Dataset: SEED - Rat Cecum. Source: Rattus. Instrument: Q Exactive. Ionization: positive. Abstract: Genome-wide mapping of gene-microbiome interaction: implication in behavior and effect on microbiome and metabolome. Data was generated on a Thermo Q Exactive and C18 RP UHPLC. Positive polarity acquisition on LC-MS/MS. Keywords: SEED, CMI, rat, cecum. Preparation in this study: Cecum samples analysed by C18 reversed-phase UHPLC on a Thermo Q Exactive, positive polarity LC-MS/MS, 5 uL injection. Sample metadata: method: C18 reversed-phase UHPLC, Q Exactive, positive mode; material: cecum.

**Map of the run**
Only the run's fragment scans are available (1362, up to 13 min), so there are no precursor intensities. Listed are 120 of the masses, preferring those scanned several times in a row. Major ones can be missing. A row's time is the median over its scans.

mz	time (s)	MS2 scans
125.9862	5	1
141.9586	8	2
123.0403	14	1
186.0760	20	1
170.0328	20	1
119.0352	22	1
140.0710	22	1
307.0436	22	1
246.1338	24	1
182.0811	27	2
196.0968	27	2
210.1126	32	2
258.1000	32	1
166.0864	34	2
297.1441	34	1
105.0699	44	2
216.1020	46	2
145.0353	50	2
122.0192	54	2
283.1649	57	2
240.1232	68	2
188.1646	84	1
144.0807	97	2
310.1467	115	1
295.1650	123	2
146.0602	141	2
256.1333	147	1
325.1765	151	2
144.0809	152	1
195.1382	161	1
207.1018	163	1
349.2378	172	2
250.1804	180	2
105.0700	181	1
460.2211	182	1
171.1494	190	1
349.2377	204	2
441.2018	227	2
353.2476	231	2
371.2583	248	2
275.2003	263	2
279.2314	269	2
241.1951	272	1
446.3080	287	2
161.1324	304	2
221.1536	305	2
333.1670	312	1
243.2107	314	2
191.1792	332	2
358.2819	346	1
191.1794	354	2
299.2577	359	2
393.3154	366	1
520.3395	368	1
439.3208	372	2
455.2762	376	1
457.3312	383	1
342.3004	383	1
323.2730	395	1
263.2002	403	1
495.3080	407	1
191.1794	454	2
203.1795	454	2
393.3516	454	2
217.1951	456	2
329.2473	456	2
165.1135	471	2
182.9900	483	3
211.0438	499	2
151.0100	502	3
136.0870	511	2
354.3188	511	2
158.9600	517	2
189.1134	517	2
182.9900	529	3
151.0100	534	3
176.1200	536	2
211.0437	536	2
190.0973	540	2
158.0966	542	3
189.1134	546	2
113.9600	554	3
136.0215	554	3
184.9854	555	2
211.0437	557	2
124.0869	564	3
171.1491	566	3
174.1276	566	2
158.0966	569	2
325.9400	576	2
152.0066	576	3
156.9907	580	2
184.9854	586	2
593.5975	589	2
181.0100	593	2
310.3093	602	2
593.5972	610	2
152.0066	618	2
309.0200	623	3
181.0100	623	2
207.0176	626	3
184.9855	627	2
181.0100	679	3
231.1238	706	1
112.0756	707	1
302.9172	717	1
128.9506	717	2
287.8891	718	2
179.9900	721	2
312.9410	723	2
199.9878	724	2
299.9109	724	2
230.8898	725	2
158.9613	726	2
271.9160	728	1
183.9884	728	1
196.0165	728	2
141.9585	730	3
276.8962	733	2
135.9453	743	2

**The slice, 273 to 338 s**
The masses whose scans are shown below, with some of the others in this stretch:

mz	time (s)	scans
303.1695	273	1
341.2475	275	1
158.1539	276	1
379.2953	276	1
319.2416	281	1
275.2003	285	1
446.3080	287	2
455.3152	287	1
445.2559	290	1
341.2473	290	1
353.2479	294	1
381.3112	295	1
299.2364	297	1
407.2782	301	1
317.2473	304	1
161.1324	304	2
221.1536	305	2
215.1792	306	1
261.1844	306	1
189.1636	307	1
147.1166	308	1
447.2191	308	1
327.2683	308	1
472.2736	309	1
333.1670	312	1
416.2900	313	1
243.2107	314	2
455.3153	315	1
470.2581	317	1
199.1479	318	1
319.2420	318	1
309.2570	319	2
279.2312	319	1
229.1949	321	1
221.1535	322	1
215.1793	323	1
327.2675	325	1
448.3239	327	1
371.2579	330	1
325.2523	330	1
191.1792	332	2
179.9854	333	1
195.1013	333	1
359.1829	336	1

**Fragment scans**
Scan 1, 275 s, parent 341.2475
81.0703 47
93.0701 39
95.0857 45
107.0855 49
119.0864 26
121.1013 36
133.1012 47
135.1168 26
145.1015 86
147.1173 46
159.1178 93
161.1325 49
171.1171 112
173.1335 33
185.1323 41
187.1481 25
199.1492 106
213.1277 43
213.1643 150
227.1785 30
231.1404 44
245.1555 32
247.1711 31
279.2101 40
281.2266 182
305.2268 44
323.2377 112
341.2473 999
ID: The ion is C23H33O2+. (p = 1.00). Class: Steroids and steroid derivatives.
Assigned peaks: 81.0703 C6H9+; 93.0701 C7H9+; 95.0857 C7H11+; 107.0855 C8H11+; 119.0864 C9H11+; 121.1013 C9H13+; 133.1012 C10H13+; 135.1168 C10H15+; 145.1015 C11H13+; 147.1173 C11H15+; 159.1178 C12H15+; 161.1325 C12H17+; 171.1171 C13H15+; 185.1323 C14H17+; 187.1481 C14H19+; 199.1492 C15H19+; 213.1277 C15H17O+; 213.1643 C16H21+; 227.1785 C17H23+; 279.2101 C21H27+ loss of C2H6O2; 281.2266 C21H29+ loss of C2H4O2; 305.2268 C23H29+ loss of 2 H2O; 323.2377 C23H31O+ loss of H2O; 341.2473 C23H33O2+ (precursor)

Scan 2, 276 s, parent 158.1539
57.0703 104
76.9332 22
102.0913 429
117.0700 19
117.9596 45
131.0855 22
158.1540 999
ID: C9H20NO+; most likely C9H19NO as [M+H]+. No structure assigned. (p = 0.97).
Assigned peaks: 57.0703 C4H9+; 102.0913 C5H12NO+ loss of C4H8; 158.1540 C9H20NO+ (precursor)

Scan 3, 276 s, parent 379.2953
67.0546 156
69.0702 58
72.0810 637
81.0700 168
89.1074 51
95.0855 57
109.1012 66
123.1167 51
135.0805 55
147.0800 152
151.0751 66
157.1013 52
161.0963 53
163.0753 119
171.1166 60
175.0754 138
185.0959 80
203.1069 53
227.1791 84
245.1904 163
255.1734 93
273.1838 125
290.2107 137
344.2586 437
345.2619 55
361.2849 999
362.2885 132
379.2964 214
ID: C22H39N2O3+; most likely C22H38N2O3 as [M+H]+. No structure assigned. (p = 0.89).
Assigned peaks: 67.0546 C5H7+; 69.0702 C5H9+; 72.0810 C4H10N+; 81.0700 C6H9+; 89.1074 C4H13N2+; 95.0855 C7H11+; 109.1012 C8H13+; 123.1167 C9H15+; 135.0805 C9H11O+; 147.0800 C10H11O+; 151.0751 C9H11O2+; 157.1013 C12H13+; 161.0963 C11H13O+; 163.0753 C10H11O2+; 171.1166 C13H15+; 175.0754 C11H11O2+; 185.0959 C13H13O+; 203.1069 C13H15O2+; 245.1904 C17H25O+; 290.2107 C18H28NO2+ loss of C4H11NO; 344.2586 C22H34NO2+ loss of H2O + NH3; 361.2849 C22H37N2O2+ loss of H2O; 379.2964 C22H39N2O3+ (precursor)

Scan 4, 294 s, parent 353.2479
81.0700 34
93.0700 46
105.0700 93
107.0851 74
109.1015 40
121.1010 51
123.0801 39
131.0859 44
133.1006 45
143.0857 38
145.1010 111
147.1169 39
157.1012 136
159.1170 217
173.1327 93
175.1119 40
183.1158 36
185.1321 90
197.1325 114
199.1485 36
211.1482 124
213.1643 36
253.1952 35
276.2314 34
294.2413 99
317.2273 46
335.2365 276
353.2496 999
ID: The ion is C24H33O2+. (p = 0.99).
Assigned peaks: 81.0700 C6H9+; 93.0700 C7H9+; 105.0700 C8H9+; 107.0851 C8H11+; 109.1015 C8H13+; 121.1010 C9H13+; 123.0801 C8H11O+; 131.0859 C10H11+; 133.1006 C10H13+; 143.0857 C11H11+; 145.1010 C11H13+; 147.1169 C11H15+; 157.1012 C12H13+; 159.1170 C12H15+; 173.1327 C13H17+; 175.1119 C12H15O+; 185.1321 C14H17+; 197.1325 C15H17+; 199.1485 C15H19+; 211.1482 C16H19+; 213.1643 C16H21+; 253.1952 C19H25+; 317.2273 C24H29+ loss of 2 H2O; 335.2365 C24H31O+ loss of H2O; 353.2496 C24H33O2+ (precursor)

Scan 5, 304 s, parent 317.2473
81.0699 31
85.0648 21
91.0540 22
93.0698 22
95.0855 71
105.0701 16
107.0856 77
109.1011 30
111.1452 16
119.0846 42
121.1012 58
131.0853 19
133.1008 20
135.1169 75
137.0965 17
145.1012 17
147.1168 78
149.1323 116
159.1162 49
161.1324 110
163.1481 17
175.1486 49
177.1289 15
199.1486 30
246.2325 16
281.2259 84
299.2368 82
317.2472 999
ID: C21H33O2+; most likely C21H32O2 as [M+H]+. No structure assigned. (p = 0.93).
Assigned peaks: 81.0699 C6H9+; 85.0648 C5H9O+; 91.0540 C7H7+; 93.0698 C7H9+; 95.0855 C7H11+; 105.0701 C8H9+; 107.0856 C8H11+; 109.1011 C8H13+; 119.0846 C9H11+; 121.1012 C9H13+; 131.0853 C10H11+; 133.1008 C10H13+; 135.1169 C10H15+; 137.0965 C9H13O+; 145.1012 C11H13+; 147.1168 C11H15+; 149.1323 C11H17+; 159.1162 C12H15+; 161.1324 C12H17+; 163.1481 C12H19+; 175.1486 C13H19+; 199.1486 C15H19+; 281.2259 C21H29+ loss of 2 H2O; 299.2368 C21H31O+ loss of H2O; 317.2472 C21H33O2+ (precursor)

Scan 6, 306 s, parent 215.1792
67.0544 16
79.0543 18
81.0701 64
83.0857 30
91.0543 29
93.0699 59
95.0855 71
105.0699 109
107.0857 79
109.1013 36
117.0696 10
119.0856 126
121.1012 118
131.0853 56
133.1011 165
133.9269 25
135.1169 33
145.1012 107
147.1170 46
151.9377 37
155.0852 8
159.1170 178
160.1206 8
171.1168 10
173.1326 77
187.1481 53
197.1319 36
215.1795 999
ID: The ion is C16H23+. (p = 1.00).
Assigned peaks: 67.0544 C5H7+; 79.0543 C6H7+; 81.0701 C6H9+; 83.0857 C6H11+; 91.0543 C7H7+; 93.0699 C7H9+; 95.0855 C7H11+; 105.0699 C8H9+; 107.0857 C8H11+; 109.1013 C8H13+; 117.0696 C9H9+ loss of C7H14; 119.0856 C9H11+ loss of C7H12; 121.1012 C9H13+ loss of C7H10; 131.0853 C10H11+ loss of C6H12; 133.1011 C10H13+ loss of C6H10; 135.1169 C10H15+ loss of C6H8; 145.1012 C11H13+ loss of C5H10; 147.1170 C11H15+ loss of C5H8; 159.1170 C12H15+ loss of C4H8; 171.1168 C13H15+ loss of C3H8; 173.1326 C13H17+ loss of C3H6; 187.1481 C14H19+ loss of C2H4; 215.1795 C16H23+ (precursor)

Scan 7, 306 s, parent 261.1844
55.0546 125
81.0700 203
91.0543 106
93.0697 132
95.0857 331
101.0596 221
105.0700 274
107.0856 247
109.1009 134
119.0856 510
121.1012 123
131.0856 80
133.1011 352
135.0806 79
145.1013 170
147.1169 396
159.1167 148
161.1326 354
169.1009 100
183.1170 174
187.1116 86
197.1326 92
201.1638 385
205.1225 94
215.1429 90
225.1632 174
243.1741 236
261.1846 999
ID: The ion is C17H25O2+. (p = 1.00).
Assigned peaks: 55.0546 C4H7+; 81.0700 C6H9+; 91.0543 C7H7+; 93.0697 C7H9+; 95.0857 C7H11+; 101.0596 C5H9O2+; 105.0700 C8H9+; 107.0856 C8H11+; 109.1009 C8H13+; 119.0856 C9H11+; 121.1012 C9H13+; 131.0856 C10H11+; 133.1011 C10H13+; 135.0806 C9H11O+; 145.1013 C11H13+; 147.1169 C11H15+; 159.1167 C12H15+; 161.1326 C12H17+; 183.1170 C14H15+; 187.1116 C13H15O+ loss of C4H10O; 197.1326 C15H17+; 201.1638 C15H21+ loss of C2H4O2; 205.1225 C13H17O2+ loss of C4H8; 215.1429 C15H19O+ loss of C2H6O; 225.1632 C17H21+ loss of 2 H2O; 243.1741 C17H23O+ loss of H2O; 261.1846 C17H25O2+ (precursor)

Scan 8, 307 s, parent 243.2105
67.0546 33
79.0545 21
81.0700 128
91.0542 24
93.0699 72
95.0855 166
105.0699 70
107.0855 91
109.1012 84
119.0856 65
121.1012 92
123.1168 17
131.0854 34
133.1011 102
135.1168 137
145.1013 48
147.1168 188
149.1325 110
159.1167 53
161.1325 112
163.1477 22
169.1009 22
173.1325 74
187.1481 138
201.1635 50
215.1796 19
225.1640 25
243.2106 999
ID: The ion is C18H27+. (p = 1.00).
Assigned peaks: 67.0546 C5H7+; 79.0545 C6H7+; 81.0700 C6H9+; 91.0542 C7H7+; 93.0699 C7H9+; 95.0855 C7H11+; 105.0699 C8H9+; 107.0855 C8H11+; 109.1012 C8H13+; 119.0856 C9H11+; 121.1012 C9H13+; 123.1168 C9H15+; 131.0854 C10H11+; 133.1011 C10H13+; 135.1168 C10H15+; 145.1013 C11H13+ loss of C7H14; 147.1168 C11H15+ loss of C7H12; 149.1325 C11H17+ loss of C7H10; 159.1167 C12H15+ loss of C6H12; 161.1325 C12H17+ loss of C6H10; 163.1477 C12H19+ loss of C6H8; 173.1325 C13H17+ loss of C5H10; 187.1481 C14H19+ loss of C4H8; 201.1635 C15H21+ loss of C3H6; 215.1796 C16H23+ loss of C2H4; 243.2106 C18H27+ (precursor)

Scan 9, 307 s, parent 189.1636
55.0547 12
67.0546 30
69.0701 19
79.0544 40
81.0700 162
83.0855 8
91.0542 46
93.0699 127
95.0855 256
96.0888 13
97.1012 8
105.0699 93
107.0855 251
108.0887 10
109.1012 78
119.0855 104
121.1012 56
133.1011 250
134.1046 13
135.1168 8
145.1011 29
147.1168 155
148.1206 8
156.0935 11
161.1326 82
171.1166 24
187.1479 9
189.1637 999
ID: The ion is C14H21+. (p = 1.00).
Assigned peaks: 55.0547 C4H7+; 67.0546 C5H7+; 69.0701 C5H9+; 79.0544 C6H7+; 81.0700 C6H9+; 91.0542 C7H7+ loss of C7H14; 93.0699 C7H9+ loss of C7H12; 95.0855 C7H11+ loss of C7H10; 105.0699 C8H9+ loss of C6H12; 107.0855 C8H11+ loss of C6H10; 109.1012 C8H13+ loss of C6H8; 119.0855 C9H11+ loss of C5H10; 121.1012 C9H13+ loss of C5H8; 133.1011 C10H13+ loss of C4H8; 145.1011 C11H13+ loss of C3H8; 147.1168 C11H15+ loss of C3H6; 161.1326 C12H17+ loss of C2H4; 189.1637 C14H21+ (precursor)

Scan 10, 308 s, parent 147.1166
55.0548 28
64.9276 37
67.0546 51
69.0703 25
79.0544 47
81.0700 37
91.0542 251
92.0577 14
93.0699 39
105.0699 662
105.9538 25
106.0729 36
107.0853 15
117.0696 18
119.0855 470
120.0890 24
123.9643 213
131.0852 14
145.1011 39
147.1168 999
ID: The ion is C11H15+. (p = 1.00).
Assigned peaks: 55.0548 C4H7+ loss of C7H8; 67.0546 C5H7+ loss of C6H8; 79.0544 C6H7+ loss of C5H8; 81.0700 C6H9+ loss of C5H6; 91.0542 C7H7+ loss of C4H8; 93.0699 C7H9+ loss of C4H6; 105.0699 C8H9+ loss of C3H6; 119.0855 C9H11+ loss of C2H4; 147.1168 C11H15+ (precursor)

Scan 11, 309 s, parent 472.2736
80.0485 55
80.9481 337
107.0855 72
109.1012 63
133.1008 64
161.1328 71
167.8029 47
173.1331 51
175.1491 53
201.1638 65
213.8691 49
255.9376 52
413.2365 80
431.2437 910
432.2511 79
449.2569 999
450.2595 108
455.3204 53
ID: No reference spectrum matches. No confident formula. Low-mass fragments fit 173.1331 C13H17+, 161.1328 C12H17+, 133.1008 C10H13+, 109.1012 C8H13+, 107.0855 C8H11+.

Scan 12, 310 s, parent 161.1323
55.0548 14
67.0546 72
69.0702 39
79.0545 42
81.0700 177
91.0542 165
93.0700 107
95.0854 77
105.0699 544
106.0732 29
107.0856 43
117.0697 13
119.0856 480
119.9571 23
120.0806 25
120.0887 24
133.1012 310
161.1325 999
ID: The ion is C12H17+. (p = 0.99).
Assigned peaks: 67.0546 C5H7+ loss of C7H10; 69.0702 C5H9+ loss of C7H8; 79.0545 C6H7+ loss of C6H10; 81.0700 C6H9+ loss of C6H8; 91.0542 C7H7+ loss of C5H10; 93.0700 C7H9+ loss of C5H8; 95.0854 C7H11+ loss of C5H6; 105.0699 C8H9+ loss of C4H8; 107.0856 C8H11+ loss of C4H6; 119.0856 C9H11+ loss of C3H6; 133.1012 C10H13+ loss of C2H4; 161.1325 C12H17+ (precursor)

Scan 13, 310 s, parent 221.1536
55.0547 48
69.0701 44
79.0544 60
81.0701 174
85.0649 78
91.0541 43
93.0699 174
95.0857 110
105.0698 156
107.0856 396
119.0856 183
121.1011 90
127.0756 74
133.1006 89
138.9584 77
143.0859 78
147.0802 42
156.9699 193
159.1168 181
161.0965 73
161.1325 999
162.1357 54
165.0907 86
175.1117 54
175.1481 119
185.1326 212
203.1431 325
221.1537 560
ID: The ion is C14H21O2+. (p = 1.00).
Assigned peaks: 55.0547 C4H7+; 69.0701 C5H9+; 79.0544 C6H7+; 81.0701 C6H9+; 85.0649 C5H9O+; 91.0541 C7H7+; 93.0699 C7H9+; 95.0857 C7H11+; 105.0698 C8H9+; 107.0856 C8H11+; 119.0856 C9H11+; 121.1011 C9H13+; 127.0756 C7H11O2+ loss of C7H10; 133.1006 C10H13+ loss of C4H8O2; 143.0859 C11H11+; 147.0802 C10H11O+ loss of C4H10O; 159.1168 C12H15+ loss of C2H6O2; 161.0965 C11H13O+ loss of C3H8O; 161.1325 C12H17+ loss of C2H4O2; 165.0907 C10H13O2+ loss of C4H8; 175.1117 C12H15O+ loss of C2H6O; 175.1481 C13H19+ loss of CH2O2; 185.1326 C14H17+ loss of 2 H2O; 203.1431 C14H19O+ loss of H2O; 221.1537 C14H21O2+ (precursor)

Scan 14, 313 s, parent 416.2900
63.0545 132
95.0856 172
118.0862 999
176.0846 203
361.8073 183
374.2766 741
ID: Best ion formula, uncertain: C24H38N3O3+. This scan alone may not settle the call. (p = 0.70).
Assigned peaks: 95.0856 C7H11+; 118.0862 C5H12NO2+
Candidates for C24H37N3O3 [M+H]+, with the chance of each: CC(=O)OC1CCC2(C)C(=CCC3C2CCC2(C)C(C(C)=NNC(N)=O)CCC32)C1 (0.07); COC1CC2(C)C(C(=O)Cn3ccnn3)CCC2C2CCC3CC(O)CCC3(C)C12 (0.03); something else (0.90)

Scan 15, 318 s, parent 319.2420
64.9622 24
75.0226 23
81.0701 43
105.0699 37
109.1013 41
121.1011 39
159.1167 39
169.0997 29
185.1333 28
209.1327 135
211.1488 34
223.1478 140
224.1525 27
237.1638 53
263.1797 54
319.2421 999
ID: Best ion formula, uncertain: C24H31+. (p = 0.84).
Assigned peaks: 81.0701 C6H9+; 105.0699 C8H9+; 109.1013 C8H13+; 121.1011 C9H13+; 159.1167 C12H15+; 185.1333 C14H17+; 209.1327 C16H17+; 211.1488 C16H19+; 223.1478 C17H19+ loss of C7H12; 237.1638 C18H21+ loss of C6H10; 263.1797 C20H23+ loss of C4H8; 319.2421 C24H31+ (precursor)

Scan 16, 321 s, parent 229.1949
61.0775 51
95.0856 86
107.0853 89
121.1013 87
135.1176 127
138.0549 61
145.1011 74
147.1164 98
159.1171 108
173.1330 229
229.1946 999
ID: The ion is C17H25+. (p = 0.93).
Assigned peaks: 95.0856 C7H11+; 107.0853 C8H11+; 121.1013 C9H13+; 135.1176 C10H15+ loss of C7H10; 145.1011 C11H13+ loss of C6H12; 147.1164 C11H15+ loss of C6H10; 159.1171 C12H15+ loss of C5H10; 173.1330 C13H17+ loss of C4H8; 229.1946 C17H25+ (precursor)
Candidates, with the chance of each: CC1=C2CC(O)(C3=C(C)CCC3)CC(C)C2CC1 as [M+H-H2O]+ (0.07); 1-(2,6,10-trimethylcyclododeca-2,5,9-trien-1-yl)ethanone, CC(=O)C1CCC(C)=CCCC(C)=CCC=C1C as [M+H-H2O]+ (0.07); CC=CC=C(C)C=CC1=C(C)CC(O)CC1(C)C as [M+H-H2O]+ (0.07); C=C1CC2C=CC3(CC(C)CC13)C1C2C1(C)C as [M+H]+ (0.04); CC=CC=C(C)C=CC1=C(C)C=CCC1(C)C as [M+H]+ (in silico) (0.03); something else (0.72)

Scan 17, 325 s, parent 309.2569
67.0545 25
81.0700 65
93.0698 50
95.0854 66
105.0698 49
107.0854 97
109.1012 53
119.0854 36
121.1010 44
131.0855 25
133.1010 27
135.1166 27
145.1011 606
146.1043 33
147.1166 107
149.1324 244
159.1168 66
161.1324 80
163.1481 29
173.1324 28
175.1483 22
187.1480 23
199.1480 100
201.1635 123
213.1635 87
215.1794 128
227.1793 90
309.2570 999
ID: The ion is C23H33+. May be an in-source fragment. (p = 0.96).
Assigned peaks: 67.0545 C5H7+; 81.0700 C6H9+; 93.0698 C7H9+; 95.0854 C7H11+; 105.0698 C8H9+; 107.0854 C8H11+; 109.1012 C8H13+; 119.0854 C9H11+; 121.1010 C9H13+; 131.0855 C10H11+; 133.1010 C10H13+; 135.1166 C10H15+; 145.1011 C11H13+; 147.1166 C11H15+; 149.1324 C11H17+; 159.1168 C12H15+; 161.1324 C12H17+; 163.1481 C12H19+; 173.1324 C13H17+; 199.1480 C15H19+; 201.1635 C15H21+; 213.1635 C16H21+ loss of C7H12; 215.1794 C16H23+ loss of C7H10; 227.1793 C17H23+ loss of C6H10; 309.2570 C23H33+ (precursor)

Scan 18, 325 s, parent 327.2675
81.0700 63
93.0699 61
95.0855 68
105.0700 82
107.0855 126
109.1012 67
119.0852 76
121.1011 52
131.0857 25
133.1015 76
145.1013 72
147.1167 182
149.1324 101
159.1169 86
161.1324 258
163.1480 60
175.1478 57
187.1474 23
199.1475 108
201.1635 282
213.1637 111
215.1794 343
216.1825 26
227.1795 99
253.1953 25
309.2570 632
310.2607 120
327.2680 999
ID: The ion is C23H35O+. (p = 1.00). Class: Steroids and steroid derivatives.
Assigned peaks: 81.0700 C6H9+; 93.0699 C7H9+; 95.0855 C7H11+; 105.0700 C8H9+; 107.0855 C8H11+; 109.1012 C8H13+; 119.0852 C9H11+; 121.1011 C9H13+; 133.1015 C10H13+; 145.1013 C11H13+; 147.1167 C11H15+; 149.1324 C11H17+; 159.1169 C12H15+; 161.1324 C12H17+; 163.1480 C12H19+; 175.1478 C13H19+; 199.1475 C15H19+; 201.1635 C15H21+; 213.1637 C16H21+; 215.1794 C16H23+; 227.1795 C17H23+; 253.1953 C19H25+ loss of C4H10O; 309.2570 C23H33+ loss of H2O; 327.2680 C23H35O+ (precursor)
Candidates for C23H34O [M+H]+, with the chance of each: C=C1C=CCC23CCC4C(CCC5CC(O)CCC54C)C2CCC13 (0.07); C#CC(C)C1CCC2C3CC=C4CC(O)CCC4(C)C3CCC12C (0.06); CC1CC(O)CC2CCC3=C4CCC5CCCCC5C4=CCC3C12 (0.03); something else (0.84)

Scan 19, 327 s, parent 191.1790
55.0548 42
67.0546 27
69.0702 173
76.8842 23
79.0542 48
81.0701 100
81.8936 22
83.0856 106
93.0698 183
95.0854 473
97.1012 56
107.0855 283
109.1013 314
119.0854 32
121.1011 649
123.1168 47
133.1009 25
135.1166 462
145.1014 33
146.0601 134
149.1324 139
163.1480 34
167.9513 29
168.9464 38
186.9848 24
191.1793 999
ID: The ion is C14H23+. (p = 1.00).
Assigned peaks: 55.0548 C4H7+; 67.0546 C5H7+; 69.0702 C5H9+; 79.0542 C6H7+; 81.0701 C6H9+; 83.0856 C6H11+; 93.0698 C7H9+ loss of C7H14; 95.0854 C7H11+ loss of C7H12; 97.1012 C7H13+ loss of C7H10; 107.0855 C8H11+ loss of C6H12; 109.1013 C8H13+ loss of C6H10; 119.0854 C9H11+ loss of C5H12; 121.1011 C9H13+ loss of C5H10; 123.1168 C9H15+ loss of C5H8; 135.1166 C10H15+ loss of C4H8; 149.1324 C11H17+ loss of C3H6; 163.1480 C12H19+ loss of C2H4; 191.1793 C14H23+ (precursor)

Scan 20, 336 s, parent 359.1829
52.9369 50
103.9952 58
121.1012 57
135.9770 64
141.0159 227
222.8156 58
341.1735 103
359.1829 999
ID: Best ion formula, uncertain: C19H28NaO5+. (p = 0.68).
Assigned peaks: 121.1012 C9H13+; 135.9770 C4HNaO4+•; 141.0159 C4H6NaO4+; 341.1735 C19H26NaO4+ loss of H2O; 359.1829 C19H28NaO5+ (precursor)

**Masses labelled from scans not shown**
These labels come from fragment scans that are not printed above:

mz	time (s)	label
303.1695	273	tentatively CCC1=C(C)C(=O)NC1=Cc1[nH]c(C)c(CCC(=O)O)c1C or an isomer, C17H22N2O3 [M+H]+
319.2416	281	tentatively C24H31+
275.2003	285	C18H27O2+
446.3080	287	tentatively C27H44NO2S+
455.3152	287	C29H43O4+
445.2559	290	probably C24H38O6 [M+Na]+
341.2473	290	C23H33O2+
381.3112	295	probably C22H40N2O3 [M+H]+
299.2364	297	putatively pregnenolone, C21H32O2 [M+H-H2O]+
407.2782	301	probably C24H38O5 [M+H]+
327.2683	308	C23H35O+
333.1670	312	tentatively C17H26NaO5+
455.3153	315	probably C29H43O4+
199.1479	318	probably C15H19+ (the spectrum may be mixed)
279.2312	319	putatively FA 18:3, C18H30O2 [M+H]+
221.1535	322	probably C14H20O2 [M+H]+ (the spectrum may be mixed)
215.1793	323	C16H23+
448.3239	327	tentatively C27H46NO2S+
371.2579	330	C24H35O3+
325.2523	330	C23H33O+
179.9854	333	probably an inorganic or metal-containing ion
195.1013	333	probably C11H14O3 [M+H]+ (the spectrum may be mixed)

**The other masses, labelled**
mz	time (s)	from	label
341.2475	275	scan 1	C23H33O2+
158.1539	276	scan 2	probably C9H19NO [M+H]+
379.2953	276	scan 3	probably C22H38N2O3 [M+H]+
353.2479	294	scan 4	C24H33O2+
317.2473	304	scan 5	probably C21H32O2 [M+H]+
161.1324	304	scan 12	C12H17+
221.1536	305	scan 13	C14H21O2+
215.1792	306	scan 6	C16H23+
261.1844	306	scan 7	C17H25O2+
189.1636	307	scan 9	C14H21+
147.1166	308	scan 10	C11H15+
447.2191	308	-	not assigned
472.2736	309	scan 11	not assigned
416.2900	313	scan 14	tentatively C24H38N3O3+
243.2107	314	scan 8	C18H27+
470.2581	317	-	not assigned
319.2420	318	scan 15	tentatively C24H31+
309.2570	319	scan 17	probably C23H33+
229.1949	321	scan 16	C17H25+
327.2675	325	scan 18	C23H35O+
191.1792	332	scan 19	C14H23+
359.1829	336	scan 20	tentatively C19H28NaO5+